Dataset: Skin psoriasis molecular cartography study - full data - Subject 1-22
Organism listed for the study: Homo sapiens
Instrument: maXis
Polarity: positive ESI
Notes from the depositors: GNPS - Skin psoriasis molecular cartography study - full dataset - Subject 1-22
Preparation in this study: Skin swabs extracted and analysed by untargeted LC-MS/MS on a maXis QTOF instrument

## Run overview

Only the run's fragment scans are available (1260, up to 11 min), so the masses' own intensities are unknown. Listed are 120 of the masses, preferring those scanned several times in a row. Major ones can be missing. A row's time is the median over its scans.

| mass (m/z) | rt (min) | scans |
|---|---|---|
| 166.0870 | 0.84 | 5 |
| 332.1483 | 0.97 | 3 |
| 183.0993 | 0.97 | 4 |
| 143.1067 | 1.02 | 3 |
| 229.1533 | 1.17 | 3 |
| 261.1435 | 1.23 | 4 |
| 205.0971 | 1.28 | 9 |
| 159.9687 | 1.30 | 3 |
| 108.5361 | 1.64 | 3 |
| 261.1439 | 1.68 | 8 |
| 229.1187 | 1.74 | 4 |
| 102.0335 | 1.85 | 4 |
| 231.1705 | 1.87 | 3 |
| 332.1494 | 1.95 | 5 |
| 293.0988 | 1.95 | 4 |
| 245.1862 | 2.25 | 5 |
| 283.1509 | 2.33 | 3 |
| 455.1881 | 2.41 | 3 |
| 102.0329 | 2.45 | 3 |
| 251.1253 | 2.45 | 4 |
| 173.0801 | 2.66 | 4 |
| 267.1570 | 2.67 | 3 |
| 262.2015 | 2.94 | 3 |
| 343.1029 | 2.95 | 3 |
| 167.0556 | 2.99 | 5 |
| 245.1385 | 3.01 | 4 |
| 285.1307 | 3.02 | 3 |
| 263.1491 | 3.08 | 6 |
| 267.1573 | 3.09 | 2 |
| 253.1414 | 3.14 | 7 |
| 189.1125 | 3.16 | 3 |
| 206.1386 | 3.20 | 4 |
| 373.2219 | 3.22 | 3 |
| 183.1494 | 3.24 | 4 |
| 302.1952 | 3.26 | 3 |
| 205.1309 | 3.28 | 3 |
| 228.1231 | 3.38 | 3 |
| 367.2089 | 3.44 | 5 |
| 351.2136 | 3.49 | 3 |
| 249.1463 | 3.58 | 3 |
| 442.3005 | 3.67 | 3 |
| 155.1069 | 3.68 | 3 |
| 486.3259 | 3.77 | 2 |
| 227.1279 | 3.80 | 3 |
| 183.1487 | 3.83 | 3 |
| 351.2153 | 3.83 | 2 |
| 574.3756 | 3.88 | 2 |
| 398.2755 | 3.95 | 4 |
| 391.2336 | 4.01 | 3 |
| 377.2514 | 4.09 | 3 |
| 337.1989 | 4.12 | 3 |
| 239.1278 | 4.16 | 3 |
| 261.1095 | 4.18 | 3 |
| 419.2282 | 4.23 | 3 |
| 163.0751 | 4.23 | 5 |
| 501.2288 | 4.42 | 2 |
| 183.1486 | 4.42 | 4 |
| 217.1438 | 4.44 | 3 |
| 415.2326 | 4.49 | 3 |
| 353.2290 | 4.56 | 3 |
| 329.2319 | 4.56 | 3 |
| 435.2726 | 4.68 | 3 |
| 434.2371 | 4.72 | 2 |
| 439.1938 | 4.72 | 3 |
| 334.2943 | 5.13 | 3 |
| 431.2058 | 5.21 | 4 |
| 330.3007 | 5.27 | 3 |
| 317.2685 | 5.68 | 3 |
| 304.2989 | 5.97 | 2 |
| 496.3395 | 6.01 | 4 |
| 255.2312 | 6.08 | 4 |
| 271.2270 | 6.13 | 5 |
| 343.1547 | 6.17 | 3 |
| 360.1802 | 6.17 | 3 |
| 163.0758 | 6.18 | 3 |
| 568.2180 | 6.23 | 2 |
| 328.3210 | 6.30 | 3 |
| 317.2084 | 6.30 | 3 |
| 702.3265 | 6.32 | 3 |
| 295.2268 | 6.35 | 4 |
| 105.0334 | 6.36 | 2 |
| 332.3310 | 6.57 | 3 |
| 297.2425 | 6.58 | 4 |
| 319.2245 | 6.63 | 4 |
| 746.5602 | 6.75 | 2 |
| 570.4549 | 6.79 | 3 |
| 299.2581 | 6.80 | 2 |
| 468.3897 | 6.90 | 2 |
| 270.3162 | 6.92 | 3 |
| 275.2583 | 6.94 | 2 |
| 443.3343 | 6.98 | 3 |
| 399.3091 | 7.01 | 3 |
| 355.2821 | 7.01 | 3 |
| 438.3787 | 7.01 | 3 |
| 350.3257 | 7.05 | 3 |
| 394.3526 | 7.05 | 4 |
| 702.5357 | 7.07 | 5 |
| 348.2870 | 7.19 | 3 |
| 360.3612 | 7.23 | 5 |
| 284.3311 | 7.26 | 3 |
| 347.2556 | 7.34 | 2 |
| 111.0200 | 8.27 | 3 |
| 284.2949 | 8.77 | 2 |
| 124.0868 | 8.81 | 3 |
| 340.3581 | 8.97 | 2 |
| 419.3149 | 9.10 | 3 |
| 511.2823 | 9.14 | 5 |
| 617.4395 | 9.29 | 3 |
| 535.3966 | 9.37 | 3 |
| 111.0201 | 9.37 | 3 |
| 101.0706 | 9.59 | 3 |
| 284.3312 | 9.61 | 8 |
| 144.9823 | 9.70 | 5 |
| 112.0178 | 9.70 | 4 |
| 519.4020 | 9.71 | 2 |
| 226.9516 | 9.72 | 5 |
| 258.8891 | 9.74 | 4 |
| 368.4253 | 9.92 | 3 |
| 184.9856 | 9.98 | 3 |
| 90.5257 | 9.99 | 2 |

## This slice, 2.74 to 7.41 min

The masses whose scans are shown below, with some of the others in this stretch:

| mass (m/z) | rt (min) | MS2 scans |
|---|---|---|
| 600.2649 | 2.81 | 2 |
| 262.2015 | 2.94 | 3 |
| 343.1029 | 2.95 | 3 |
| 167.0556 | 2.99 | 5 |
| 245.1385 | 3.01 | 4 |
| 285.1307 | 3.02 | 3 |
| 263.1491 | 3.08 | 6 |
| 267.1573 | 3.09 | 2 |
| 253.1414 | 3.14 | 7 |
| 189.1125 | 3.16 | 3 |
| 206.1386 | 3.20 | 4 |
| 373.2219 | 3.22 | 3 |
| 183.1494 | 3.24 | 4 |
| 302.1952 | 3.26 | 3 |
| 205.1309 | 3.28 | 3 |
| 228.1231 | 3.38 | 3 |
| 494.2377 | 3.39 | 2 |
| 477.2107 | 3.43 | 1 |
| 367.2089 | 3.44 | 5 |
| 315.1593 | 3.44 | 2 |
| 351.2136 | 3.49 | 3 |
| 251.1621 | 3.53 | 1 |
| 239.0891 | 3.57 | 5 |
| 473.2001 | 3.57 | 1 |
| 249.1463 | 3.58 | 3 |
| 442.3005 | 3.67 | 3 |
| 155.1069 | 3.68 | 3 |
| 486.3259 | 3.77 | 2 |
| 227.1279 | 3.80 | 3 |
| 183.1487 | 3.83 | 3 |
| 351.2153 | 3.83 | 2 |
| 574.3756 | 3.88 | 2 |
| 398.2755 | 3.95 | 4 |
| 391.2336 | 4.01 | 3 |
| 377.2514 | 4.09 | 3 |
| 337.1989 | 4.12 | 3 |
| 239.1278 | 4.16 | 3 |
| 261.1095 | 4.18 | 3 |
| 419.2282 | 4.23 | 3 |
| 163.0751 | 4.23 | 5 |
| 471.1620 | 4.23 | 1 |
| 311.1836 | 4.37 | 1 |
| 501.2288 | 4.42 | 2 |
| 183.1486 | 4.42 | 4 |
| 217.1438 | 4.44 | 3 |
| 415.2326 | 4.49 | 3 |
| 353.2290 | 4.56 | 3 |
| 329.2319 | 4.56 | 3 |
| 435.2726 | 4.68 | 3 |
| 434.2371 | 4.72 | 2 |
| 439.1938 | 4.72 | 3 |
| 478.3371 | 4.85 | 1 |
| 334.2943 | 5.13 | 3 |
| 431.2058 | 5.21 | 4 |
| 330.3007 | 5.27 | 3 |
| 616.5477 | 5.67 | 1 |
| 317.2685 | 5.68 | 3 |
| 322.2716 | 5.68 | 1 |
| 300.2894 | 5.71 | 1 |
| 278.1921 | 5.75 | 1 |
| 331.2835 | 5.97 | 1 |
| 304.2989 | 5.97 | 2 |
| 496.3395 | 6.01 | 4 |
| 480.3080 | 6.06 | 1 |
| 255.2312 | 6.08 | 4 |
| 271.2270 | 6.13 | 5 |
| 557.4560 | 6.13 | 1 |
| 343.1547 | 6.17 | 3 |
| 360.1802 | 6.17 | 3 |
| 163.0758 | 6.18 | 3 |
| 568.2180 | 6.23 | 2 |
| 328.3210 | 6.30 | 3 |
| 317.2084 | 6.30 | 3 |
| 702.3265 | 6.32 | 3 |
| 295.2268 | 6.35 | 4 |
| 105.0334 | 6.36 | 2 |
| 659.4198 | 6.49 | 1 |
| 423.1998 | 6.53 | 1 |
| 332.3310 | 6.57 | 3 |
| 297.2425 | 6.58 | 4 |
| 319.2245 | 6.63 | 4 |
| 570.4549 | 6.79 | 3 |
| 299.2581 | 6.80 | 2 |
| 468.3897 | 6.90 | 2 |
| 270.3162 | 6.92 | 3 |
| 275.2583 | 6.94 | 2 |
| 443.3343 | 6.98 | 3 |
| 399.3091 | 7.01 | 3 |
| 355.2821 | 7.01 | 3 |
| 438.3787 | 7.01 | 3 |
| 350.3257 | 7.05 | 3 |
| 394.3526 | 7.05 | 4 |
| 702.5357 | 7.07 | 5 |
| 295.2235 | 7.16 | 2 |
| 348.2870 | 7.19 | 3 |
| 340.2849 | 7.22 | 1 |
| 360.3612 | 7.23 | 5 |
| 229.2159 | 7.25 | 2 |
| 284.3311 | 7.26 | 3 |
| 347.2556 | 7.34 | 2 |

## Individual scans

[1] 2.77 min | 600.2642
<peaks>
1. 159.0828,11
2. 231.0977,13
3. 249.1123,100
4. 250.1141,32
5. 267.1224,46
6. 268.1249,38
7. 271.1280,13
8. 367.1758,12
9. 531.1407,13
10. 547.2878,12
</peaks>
Tentatively Lyoniresinol 9'-glucoside, COc1cc(C2c3c(cc(OC)c(O)c3OC)CC(CO)C2COC2OC(CO)C(O)C(O)C2O)cc(OC)c1O or a related isomer (C28H38O13, [M+NH4]+).
Candidates for C28H38O13 [M+NH4]+, with the chance of each:
Lyoniresinol 9'-glucoside, COc1cc(C2c3c(cc(OC)c(O)c3OC)CC(CO)C2COC2OC(CO)C(O)C(O)C2O)cc(OC)c1O 0.32
5,5'-Dimethoxylariciresinol 4-O-glucoside, COc1cc(CC2COC(c3cc(OC)c(OC4OC(CO)C(O)C(O)C4O)c(OC)c3)C2CO)cc(OC)c1O 0.07
COc1cc(C2c3c(cc(OC)c(OC)c3O)CC(COC3OC(CO)C(O)C(O)C3O)C2CO)cc(O)c1OC 0.06
none of these 0.55
Fragment ions:
249.1123 = C14H17O4+
267.1224 = C14H19O5+
268.1249 = C21H16+•
367.1758 = C19H27O7+

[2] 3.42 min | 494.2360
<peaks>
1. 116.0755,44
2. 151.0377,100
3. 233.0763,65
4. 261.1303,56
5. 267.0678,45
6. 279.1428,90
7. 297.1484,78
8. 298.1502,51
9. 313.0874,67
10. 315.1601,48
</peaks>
Composition C25H36NO9+; not identified further. This scan alone may not settle the call.
Fragment ions:
151.0377 = C8H7O3+
279.1428 = C12H23O7+
297.1484 = C19H21O3+
298.1502 = C11H24NO8+
315.1601 = C19H23O4+

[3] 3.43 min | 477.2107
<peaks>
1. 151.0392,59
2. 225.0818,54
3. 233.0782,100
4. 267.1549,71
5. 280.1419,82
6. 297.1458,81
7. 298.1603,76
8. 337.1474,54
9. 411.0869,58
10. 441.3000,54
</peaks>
Best ion formula, uncertain: C25H33O9+. This scan alone may not settle the call. Some main peaks are unassigned, so the spectrum may be mixed.

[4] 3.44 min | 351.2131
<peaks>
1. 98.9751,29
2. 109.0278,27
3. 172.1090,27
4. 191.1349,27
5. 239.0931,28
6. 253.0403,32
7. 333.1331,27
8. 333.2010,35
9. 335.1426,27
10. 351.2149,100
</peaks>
Best ion formula, uncertain: C18H32NaO5+. Another ion of the same compound would help confirm this. Some main peaks are unassigned, so the spectrum may be mixed.

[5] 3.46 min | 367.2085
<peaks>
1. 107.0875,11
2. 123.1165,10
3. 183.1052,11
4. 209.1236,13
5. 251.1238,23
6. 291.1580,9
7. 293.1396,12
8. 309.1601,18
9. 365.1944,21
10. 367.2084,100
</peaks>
Best ion formula, uncertain: C18H32NaO6+. This scan alone may not settle the call.

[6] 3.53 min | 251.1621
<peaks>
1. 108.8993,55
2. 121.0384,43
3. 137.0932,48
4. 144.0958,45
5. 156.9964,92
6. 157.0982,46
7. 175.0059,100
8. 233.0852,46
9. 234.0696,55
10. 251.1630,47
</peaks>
Best ion formula, uncertain: C15H23O3+. The call may need more than this one scan. Some main peaks are unassigned, so the spectrum may be mixed.

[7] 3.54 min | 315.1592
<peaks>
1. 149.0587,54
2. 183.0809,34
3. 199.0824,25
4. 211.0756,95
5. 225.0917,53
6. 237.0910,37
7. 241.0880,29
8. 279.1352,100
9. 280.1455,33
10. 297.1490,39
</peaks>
Likely formula C19H22O4 ([M+H]+, ion C19H23O4+).

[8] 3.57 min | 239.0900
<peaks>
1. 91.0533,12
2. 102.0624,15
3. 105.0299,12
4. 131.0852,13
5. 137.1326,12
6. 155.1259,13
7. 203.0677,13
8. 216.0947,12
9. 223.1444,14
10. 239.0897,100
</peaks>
Best ion formula, uncertain: C10H16NaO5+. Another ion of the same compound would help confirm this.

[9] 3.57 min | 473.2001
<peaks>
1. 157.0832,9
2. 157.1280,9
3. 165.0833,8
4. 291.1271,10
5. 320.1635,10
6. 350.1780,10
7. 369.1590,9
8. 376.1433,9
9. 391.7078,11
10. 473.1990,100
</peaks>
Best ion formula, uncertain: C20H34NaO11+. Another ion of the same compound would help confirm this.

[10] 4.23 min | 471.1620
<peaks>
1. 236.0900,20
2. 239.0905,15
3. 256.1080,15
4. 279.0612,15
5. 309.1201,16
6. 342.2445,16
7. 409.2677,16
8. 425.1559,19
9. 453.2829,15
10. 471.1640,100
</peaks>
Best ion formula, uncertain: C20H32KO10+. Another ion of the same compound would help confirm this.

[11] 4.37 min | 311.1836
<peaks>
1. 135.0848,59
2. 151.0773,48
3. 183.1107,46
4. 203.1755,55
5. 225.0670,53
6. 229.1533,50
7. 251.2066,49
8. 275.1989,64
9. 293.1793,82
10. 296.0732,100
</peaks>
Best ion formula, uncertain: C17H27O5+. The call may need more than this one scan. Some main peaks are unassigned, so the spectrum may be mixed.

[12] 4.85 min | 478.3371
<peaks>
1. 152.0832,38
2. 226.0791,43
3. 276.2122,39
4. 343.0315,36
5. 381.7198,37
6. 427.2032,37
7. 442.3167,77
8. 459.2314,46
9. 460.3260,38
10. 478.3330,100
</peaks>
Best ion formula, uncertain: C24H48NO8+. Some main peaks are unassigned, so the spectrum may be mixed.

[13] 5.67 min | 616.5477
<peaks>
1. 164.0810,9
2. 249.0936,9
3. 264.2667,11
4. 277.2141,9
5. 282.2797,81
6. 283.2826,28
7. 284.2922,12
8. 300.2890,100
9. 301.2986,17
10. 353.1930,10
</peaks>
Tentative formulas, best first: C36H74NO6+ 0.27. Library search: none.

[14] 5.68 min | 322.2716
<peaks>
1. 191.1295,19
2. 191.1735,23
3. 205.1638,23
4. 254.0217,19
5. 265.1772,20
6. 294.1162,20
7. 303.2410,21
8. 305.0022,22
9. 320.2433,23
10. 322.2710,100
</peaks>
Composition C18H37NNaO2+; not identified further. Another ion of the same compound would help confirm this. Some main peaks are unassigned, so the spectrum may be mixed.

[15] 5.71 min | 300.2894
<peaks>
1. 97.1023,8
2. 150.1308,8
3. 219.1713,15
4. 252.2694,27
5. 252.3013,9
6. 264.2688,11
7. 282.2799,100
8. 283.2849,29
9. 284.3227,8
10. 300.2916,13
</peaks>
Composition C18H38NO2+; not identified further.
Fragment ions:
97.1023 = C7H13+
252.2694 = C17H34N+ loss of CH4O2
264.2688 = C18H34N+ loss of 2 H2O
282.2799 = C18H36NO+ loss of H2O
300.2916 = precursor

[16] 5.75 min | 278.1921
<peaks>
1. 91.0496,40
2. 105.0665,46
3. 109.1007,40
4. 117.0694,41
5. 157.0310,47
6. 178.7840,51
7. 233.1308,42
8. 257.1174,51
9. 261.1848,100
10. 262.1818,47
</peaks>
Small ions: 117.0694 C9H9+, 109.1007 C8H13+. No formula scored well. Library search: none.

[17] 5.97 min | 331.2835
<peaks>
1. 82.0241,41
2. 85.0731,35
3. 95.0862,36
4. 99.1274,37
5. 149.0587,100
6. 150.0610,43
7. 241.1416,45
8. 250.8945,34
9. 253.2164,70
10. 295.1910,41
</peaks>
Best ion formula, uncertain: C19H39O4+. Some main peaks are unassigned, so the spectrum may be mixed.

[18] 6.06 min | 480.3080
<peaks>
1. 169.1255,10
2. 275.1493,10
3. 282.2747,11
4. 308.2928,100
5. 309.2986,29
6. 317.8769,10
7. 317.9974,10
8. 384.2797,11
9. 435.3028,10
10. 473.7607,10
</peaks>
Composition C23H47NO7P+; not identified further.
Candidates for C23H46NO7P [M+H]+, with the chance of each:
GP-NAE 18:1, CCCCCCCCC=CCCCCCCCC(=O)NCCOP(=O)(O)OCC(O)CO 0.39
none of these 0.61
Fragment ions:
308.2928 = C20H38NO+

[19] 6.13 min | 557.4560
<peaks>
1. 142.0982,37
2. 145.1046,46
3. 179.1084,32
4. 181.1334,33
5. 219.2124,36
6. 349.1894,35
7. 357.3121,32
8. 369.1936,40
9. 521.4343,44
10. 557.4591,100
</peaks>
Best ion formula, uncertain: C36H61O4+. Some main peaks are unassigned, so the spectrum may be mixed.

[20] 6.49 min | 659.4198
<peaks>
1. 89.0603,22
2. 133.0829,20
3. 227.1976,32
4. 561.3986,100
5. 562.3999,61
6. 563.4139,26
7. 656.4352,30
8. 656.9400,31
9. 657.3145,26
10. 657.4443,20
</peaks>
Small ions: 89.0603 C4H9O2+. Often a marker: 89.0603 (polyethylene glycol unit); isomers are possible. No formula scored well. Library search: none.

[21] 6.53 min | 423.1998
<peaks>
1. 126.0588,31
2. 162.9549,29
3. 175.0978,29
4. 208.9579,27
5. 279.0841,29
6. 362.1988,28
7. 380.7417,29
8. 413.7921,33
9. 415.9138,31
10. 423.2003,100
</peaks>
Best ion formula, uncertain: C20H32NaO8+. Another ion of the same compound would help confirm this. Some main peaks are unassigned, so the spectrum may be mixed.

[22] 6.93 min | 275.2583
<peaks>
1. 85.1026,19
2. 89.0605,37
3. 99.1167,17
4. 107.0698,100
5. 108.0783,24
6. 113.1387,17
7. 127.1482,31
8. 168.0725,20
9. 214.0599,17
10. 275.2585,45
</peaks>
Likely formula C16H34O3 ([M+H]+, ion C16H35O3+).
Candidates for C16H34O3 [M+H]+, with the chance of each:
2-(2-dodecoxyethoxy)ethanol, CCCCCCCCCCCCOCCOCCO 0.46
none of these 0.54
Fragment ions:
99.1167 = C7H15+
107.0698 = C4H11O3+
127.1482 = C9H19+
275.2585 = precursor

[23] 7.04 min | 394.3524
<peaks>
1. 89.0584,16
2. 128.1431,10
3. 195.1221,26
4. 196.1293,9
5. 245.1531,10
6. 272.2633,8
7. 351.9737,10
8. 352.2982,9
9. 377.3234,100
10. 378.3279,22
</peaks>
Best ion formula, uncertain: C21H48NO5+.
Candidates for C21H44O5 [M+NH4]+, with the chance of each:
2-[2-[2-(2-tridecoxyethoxy)ethoxy]ethoxy]ethanol, CCCCCCCCCCCCCOCCOCCOCCOCCO 0.38
none of these 0.62
Fragment ions:
195.1221 = C8H19O5+
377.3234 = C21H45O5+ loss of NH3

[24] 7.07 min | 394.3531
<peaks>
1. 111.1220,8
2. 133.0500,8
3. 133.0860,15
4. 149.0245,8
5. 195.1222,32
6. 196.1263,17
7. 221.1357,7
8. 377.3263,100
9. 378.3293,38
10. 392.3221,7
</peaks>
Likely formula C21H44O5 ([M+NH4]+, ion C21H48NO5+). Class: Organooxygen compounds. This scan alone may not settle the call.
Candidates for C21H44O5 [M+NH4]+, with the chance of each:
2-[2-[2-(2-tridecoxyethoxy)ethoxy]ethoxy]ethanol, CCCCCCCCCCCCCOCCOCCOCCOCCO 0.19
2-[2-[2-[2-(11-methyldodecoxy)ethoxy]ethoxy]ethoxy]ethanol, CC(C)CCCCCCCCCCOCCOCCOCCOCCO 0.08
CCCCCCCCCC(C)CCOCCOCCOCCOCCO (in silico) 0.03
none of these 0.70
Fragment ions:
133.0500 = C5H9O4+
195.1222 = C8H19O5+
377.3263 = C21H45O5+ loss of NH3

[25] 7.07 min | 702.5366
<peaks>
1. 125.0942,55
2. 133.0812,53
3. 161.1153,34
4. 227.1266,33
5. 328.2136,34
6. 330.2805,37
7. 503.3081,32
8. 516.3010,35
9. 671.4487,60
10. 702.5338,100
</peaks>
Best ion formula, uncertain: C35H76NO12+. This scan alone may not settle the call. Some main peaks are unassigned, so the spectrum may be mixed.

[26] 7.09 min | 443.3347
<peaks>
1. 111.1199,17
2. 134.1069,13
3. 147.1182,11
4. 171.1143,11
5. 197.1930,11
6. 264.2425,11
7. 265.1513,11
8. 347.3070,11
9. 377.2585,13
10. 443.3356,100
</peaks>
Composition C23H48NaO6+; not identified further. Another ion of the same compound would help confirm this.

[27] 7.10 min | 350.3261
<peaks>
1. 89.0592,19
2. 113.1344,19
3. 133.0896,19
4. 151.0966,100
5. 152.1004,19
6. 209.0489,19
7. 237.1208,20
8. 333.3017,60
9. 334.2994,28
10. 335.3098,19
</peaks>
Tentatively 2-[2-(2-tridecoxyethoxy)ethoxy]ethanol, CCCCCCCCCCCCCOCCOCCOCCO or a related isomer (C19H40O4, [M+NH4]+). Some main peaks are unassigned, so the spectrum may be mixed.

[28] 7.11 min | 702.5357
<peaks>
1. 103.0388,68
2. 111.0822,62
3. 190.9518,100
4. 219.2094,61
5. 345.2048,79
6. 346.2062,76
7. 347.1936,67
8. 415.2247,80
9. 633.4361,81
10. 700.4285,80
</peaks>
Best ion formula, uncertain: C35H76NO12+. This scan alone may not settle the call. Some main peaks are unassigned, so the spectrum may be mixed.

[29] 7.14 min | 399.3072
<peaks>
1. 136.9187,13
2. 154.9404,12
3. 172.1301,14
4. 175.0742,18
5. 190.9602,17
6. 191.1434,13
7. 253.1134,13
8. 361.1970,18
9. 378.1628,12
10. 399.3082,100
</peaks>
Appears at about the same time as scan 24, and the two masses fit one molecule, C21H44O5, as [M+NH4]+ there and [M+Na]+ here. So this ion is probably C21H44NaO5+.

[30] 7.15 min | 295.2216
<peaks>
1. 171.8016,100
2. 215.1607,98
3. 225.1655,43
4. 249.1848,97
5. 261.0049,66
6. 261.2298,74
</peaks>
Best ion formula, uncertain: C16H32NaO3+. Another ion of the same compound would help confirm this.

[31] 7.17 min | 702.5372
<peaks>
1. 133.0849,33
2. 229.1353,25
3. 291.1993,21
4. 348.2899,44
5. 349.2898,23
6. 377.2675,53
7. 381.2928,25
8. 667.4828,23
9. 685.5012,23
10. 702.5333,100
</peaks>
Best ion formula, uncertain: C35H76NO12+. This scan alone may not settle the call.

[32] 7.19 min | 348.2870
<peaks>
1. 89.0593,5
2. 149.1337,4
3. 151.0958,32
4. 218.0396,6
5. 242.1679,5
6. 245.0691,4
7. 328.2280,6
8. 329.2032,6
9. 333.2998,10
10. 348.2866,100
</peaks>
Composition C20H39NNaO2+; not identified further. Another ion of the same compound would help confirm this.

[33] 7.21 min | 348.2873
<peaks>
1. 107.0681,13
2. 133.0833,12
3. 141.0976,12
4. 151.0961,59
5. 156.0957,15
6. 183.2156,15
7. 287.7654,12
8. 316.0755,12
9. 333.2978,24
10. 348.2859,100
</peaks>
Composition C20H39NNaO2+; not identified further. Another ion of the same compound would help confirm this.

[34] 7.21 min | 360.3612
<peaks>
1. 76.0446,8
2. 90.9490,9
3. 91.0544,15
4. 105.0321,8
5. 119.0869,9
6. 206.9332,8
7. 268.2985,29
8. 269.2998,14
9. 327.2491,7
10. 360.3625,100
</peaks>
Tentatively Cetalkonium, CCCCCCCCCCCCCCCC[N+](C)(C)Cc1ccccc1 or a related isomer (C25H46N, [M]+).

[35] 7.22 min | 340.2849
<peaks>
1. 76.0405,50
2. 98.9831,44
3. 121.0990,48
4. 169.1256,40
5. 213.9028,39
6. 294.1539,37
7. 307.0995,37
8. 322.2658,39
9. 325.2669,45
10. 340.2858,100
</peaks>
Tentatively the lipid FA 18:1 amide of glycine (C20H37NO3, [M+H]+). Some main peaks are unassigned, so the spectrum may be mixed.

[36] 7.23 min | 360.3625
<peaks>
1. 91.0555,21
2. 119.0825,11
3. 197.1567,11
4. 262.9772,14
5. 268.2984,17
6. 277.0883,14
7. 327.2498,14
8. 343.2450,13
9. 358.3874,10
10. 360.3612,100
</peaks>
Best ion formula, uncertain: C25H46N+.

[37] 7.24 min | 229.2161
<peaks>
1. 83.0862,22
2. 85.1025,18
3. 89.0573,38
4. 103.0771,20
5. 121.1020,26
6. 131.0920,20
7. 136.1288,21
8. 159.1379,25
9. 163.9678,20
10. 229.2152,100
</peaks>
Likely formula C14H28O2 ([M+H]+, ion C14H29O2+).

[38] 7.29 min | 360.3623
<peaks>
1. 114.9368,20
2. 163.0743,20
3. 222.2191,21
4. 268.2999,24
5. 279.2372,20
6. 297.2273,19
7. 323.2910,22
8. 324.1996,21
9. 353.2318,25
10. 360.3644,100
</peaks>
Best ion formula, uncertain: C25H46N+. Some main peaks are unassigned, so the spectrum may be mixed.

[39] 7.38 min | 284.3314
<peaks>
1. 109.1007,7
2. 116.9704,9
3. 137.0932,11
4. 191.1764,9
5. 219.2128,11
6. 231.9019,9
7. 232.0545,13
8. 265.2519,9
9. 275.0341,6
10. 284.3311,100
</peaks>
Best ion formula, uncertain: C19H42N+.

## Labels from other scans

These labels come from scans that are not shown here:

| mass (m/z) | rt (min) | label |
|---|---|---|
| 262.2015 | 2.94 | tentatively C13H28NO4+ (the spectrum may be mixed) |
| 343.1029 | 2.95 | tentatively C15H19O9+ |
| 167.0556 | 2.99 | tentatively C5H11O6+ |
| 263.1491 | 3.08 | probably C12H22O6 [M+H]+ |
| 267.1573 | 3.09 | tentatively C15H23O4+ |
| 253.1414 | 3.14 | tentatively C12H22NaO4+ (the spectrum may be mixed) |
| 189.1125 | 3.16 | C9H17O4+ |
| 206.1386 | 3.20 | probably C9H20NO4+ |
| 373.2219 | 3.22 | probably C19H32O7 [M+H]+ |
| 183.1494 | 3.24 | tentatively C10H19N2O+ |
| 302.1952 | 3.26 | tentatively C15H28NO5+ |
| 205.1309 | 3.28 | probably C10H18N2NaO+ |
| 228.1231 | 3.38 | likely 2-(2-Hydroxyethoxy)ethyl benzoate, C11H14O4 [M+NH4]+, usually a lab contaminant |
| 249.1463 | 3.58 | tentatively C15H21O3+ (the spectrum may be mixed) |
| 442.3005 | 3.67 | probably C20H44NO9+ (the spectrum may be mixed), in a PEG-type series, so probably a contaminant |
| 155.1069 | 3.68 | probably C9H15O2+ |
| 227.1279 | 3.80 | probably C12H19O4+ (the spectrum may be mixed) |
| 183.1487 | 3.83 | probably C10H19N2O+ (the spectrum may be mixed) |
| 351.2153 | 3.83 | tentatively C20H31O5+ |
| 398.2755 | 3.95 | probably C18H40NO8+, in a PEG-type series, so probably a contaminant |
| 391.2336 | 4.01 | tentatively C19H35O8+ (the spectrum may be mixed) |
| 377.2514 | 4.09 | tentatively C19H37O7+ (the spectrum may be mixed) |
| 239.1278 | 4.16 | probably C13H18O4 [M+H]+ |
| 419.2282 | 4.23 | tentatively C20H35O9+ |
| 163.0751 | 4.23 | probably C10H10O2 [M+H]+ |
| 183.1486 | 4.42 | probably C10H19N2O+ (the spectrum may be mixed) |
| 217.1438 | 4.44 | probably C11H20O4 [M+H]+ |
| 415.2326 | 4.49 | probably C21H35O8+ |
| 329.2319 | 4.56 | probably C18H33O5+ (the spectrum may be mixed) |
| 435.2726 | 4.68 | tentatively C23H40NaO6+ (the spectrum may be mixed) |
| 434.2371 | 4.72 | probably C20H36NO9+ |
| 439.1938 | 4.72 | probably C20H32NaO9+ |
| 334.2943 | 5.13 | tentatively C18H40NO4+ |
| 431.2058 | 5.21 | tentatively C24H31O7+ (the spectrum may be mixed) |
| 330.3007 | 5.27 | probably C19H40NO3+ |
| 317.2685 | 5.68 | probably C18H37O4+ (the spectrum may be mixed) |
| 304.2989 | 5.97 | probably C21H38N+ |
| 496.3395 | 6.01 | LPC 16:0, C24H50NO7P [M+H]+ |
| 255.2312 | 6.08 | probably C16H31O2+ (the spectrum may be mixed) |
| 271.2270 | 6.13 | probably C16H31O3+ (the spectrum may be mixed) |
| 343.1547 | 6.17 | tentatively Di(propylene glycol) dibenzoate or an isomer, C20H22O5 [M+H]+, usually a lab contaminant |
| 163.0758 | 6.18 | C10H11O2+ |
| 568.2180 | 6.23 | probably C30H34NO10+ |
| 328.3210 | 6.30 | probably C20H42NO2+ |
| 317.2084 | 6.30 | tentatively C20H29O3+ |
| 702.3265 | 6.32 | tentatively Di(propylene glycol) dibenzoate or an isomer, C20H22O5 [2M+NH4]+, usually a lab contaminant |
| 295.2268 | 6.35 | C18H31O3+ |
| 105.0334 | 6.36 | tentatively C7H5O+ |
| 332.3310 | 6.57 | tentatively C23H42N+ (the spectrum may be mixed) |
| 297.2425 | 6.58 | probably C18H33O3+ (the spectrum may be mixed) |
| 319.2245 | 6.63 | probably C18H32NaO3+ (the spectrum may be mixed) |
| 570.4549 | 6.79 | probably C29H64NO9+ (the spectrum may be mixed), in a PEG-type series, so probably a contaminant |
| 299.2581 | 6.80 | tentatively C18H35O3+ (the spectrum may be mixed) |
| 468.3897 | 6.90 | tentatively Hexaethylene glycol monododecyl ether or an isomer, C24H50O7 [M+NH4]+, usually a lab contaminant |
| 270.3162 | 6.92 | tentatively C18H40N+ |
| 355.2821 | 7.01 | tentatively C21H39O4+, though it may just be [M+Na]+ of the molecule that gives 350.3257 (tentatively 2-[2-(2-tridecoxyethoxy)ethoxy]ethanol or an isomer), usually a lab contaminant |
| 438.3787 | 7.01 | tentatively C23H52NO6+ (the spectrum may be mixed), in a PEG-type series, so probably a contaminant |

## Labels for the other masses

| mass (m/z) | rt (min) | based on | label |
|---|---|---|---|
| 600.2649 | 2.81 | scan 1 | tentatively Lyoniresinol 9'-glucoside or an isomer, C28H38O13 [M+NH4]+ |
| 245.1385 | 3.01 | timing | probably [M+H-H2O]+ of the molecule that gives 263.1491 (C12H22O6) |
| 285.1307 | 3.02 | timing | probably [M+Na]+ of the molecule that gives 263.1491 (C12H22O6) |
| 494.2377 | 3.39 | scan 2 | probably C25H36NO9+ |
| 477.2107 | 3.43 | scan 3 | tentatively C25H33O9+ (the spectrum may be mixed) |
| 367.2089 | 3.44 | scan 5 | tentatively C18H32NaO6+ |
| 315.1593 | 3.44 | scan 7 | probably C19H22O4 [M+H]+ |
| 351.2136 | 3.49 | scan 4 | tentatively C18H32NaO5+ (the spectrum may be mixed) |
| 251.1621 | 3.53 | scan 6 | tentatively C15H23O3+ (the spectrum may be mixed) |
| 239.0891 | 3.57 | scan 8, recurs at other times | tentatively C10H16NaO5+ (perhaps background, or a peak's tail) |
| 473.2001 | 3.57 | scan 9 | tentatively C20H34NaO11+ |
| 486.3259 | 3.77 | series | likely a PEG-type polymer or detergent, one of a series with steps of C2H4O |
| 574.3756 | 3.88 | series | likely a PEG-type polymer or detergent, one of a series with steps of C2H4O |
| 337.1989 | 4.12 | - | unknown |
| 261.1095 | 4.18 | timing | probably [M+Na]+ of the molecule that gives 239.1278 (C13H18O4) |
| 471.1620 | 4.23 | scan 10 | tentatively C20H32KO10+ |
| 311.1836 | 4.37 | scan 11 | tentatively C17H27O5+ (the spectrum may be mixed) |
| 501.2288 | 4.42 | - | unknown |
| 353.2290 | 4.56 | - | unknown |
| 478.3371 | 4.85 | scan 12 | tentatively C24H48NO8+ (the spectrum may be mixed) |
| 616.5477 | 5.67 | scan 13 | unknown |
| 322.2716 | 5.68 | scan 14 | probably C18H37NNaO2+ (the spectrum may be mixed) |
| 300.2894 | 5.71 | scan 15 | C18H38NO2+ |
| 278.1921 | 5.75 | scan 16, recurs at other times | unknown (perhaps background, or a peak's tail) |
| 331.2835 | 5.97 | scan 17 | tentatively C19H39O4+ (the spectrum may be mixed) |
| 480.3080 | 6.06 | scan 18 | C23H47NO7P+ |
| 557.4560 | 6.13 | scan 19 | tentatively C36H61O4+ (the spectrum may be mixed) |
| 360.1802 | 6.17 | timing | probably [M+NH4]+ of the molecule that gives 343.1547 (tentatively Di(propylene glycol) dibenzoate or an isomer), usually a lab contaminant |
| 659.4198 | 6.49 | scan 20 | unknown |
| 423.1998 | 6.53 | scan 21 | tentatively C20H32NaO8+ (the spectrum may be mixed) |
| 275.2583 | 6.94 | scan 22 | probably C16H34O3 [M+H]+ |
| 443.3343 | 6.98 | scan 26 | probably C23H48NaO6+ |
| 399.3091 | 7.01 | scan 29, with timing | probably [M+Na]+ of the molecule that gives 394.3526 (C21H44O5), in a PEG-type series, so probably a contaminant |
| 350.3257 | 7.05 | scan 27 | tentatively 2-[2-(2-tridecoxyethoxy)ethoxy]ethanol or an isomer, C19H40O4 [M+NH4]+ (the spectrum may be mixed), usually a lab contaminant |
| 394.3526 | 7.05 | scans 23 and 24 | probably C21H44O5 [M+NH4]+, in a PEG-type series, so probably a contaminant |
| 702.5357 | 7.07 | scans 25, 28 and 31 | tentatively C35H76NO12+ (the spectrum may be mixed), in a PEG-type series, so probably a contaminant |
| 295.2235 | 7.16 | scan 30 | tentatively C16H32NaO3+ |
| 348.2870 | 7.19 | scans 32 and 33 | probably C20H39NNaO2+ |
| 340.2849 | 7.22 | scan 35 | tentatively FA 18:1 amide of glycine, C20H37NO3 [M+H]+ (the spectrum may be mixed) |
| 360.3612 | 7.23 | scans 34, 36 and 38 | tentatively Cetalkonium or an isomer, C25H46N [M]+, usually a lab contaminant |
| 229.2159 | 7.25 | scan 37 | probably C14H28O2 [M+H]+ |
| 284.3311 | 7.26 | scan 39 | tentatively C19H42N+ |
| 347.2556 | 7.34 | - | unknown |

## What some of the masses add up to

- At 3.08 min, 3 masses probably come from one molecule, C12H22O6: 263.1491 [M+H]+, 285.1307 [M+Na]+ and 245.1385 [M+H-H2O]+.
- At 4.16 min, 2 masses probably come from one molecule, C13H18O4: 239.1278 [M+H]+ and 261.1095 [M+Na]+.
- At 6.17 min, 2 masses probably come from one molecule, tentatively Di(propylene glycol) dibenzoate or an isomer (C20H22O5), usually a lab contaminant: 343.1547 [M+H]+ and 360.1802 [M+NH4]+.
- At 7.05 min, 2 masses probably come from one molecule, C21H44O5, in a PEG-type series, so probably a contaminant: 394.3526 [M+NH4]+ and 399.3091 [M+Na]+.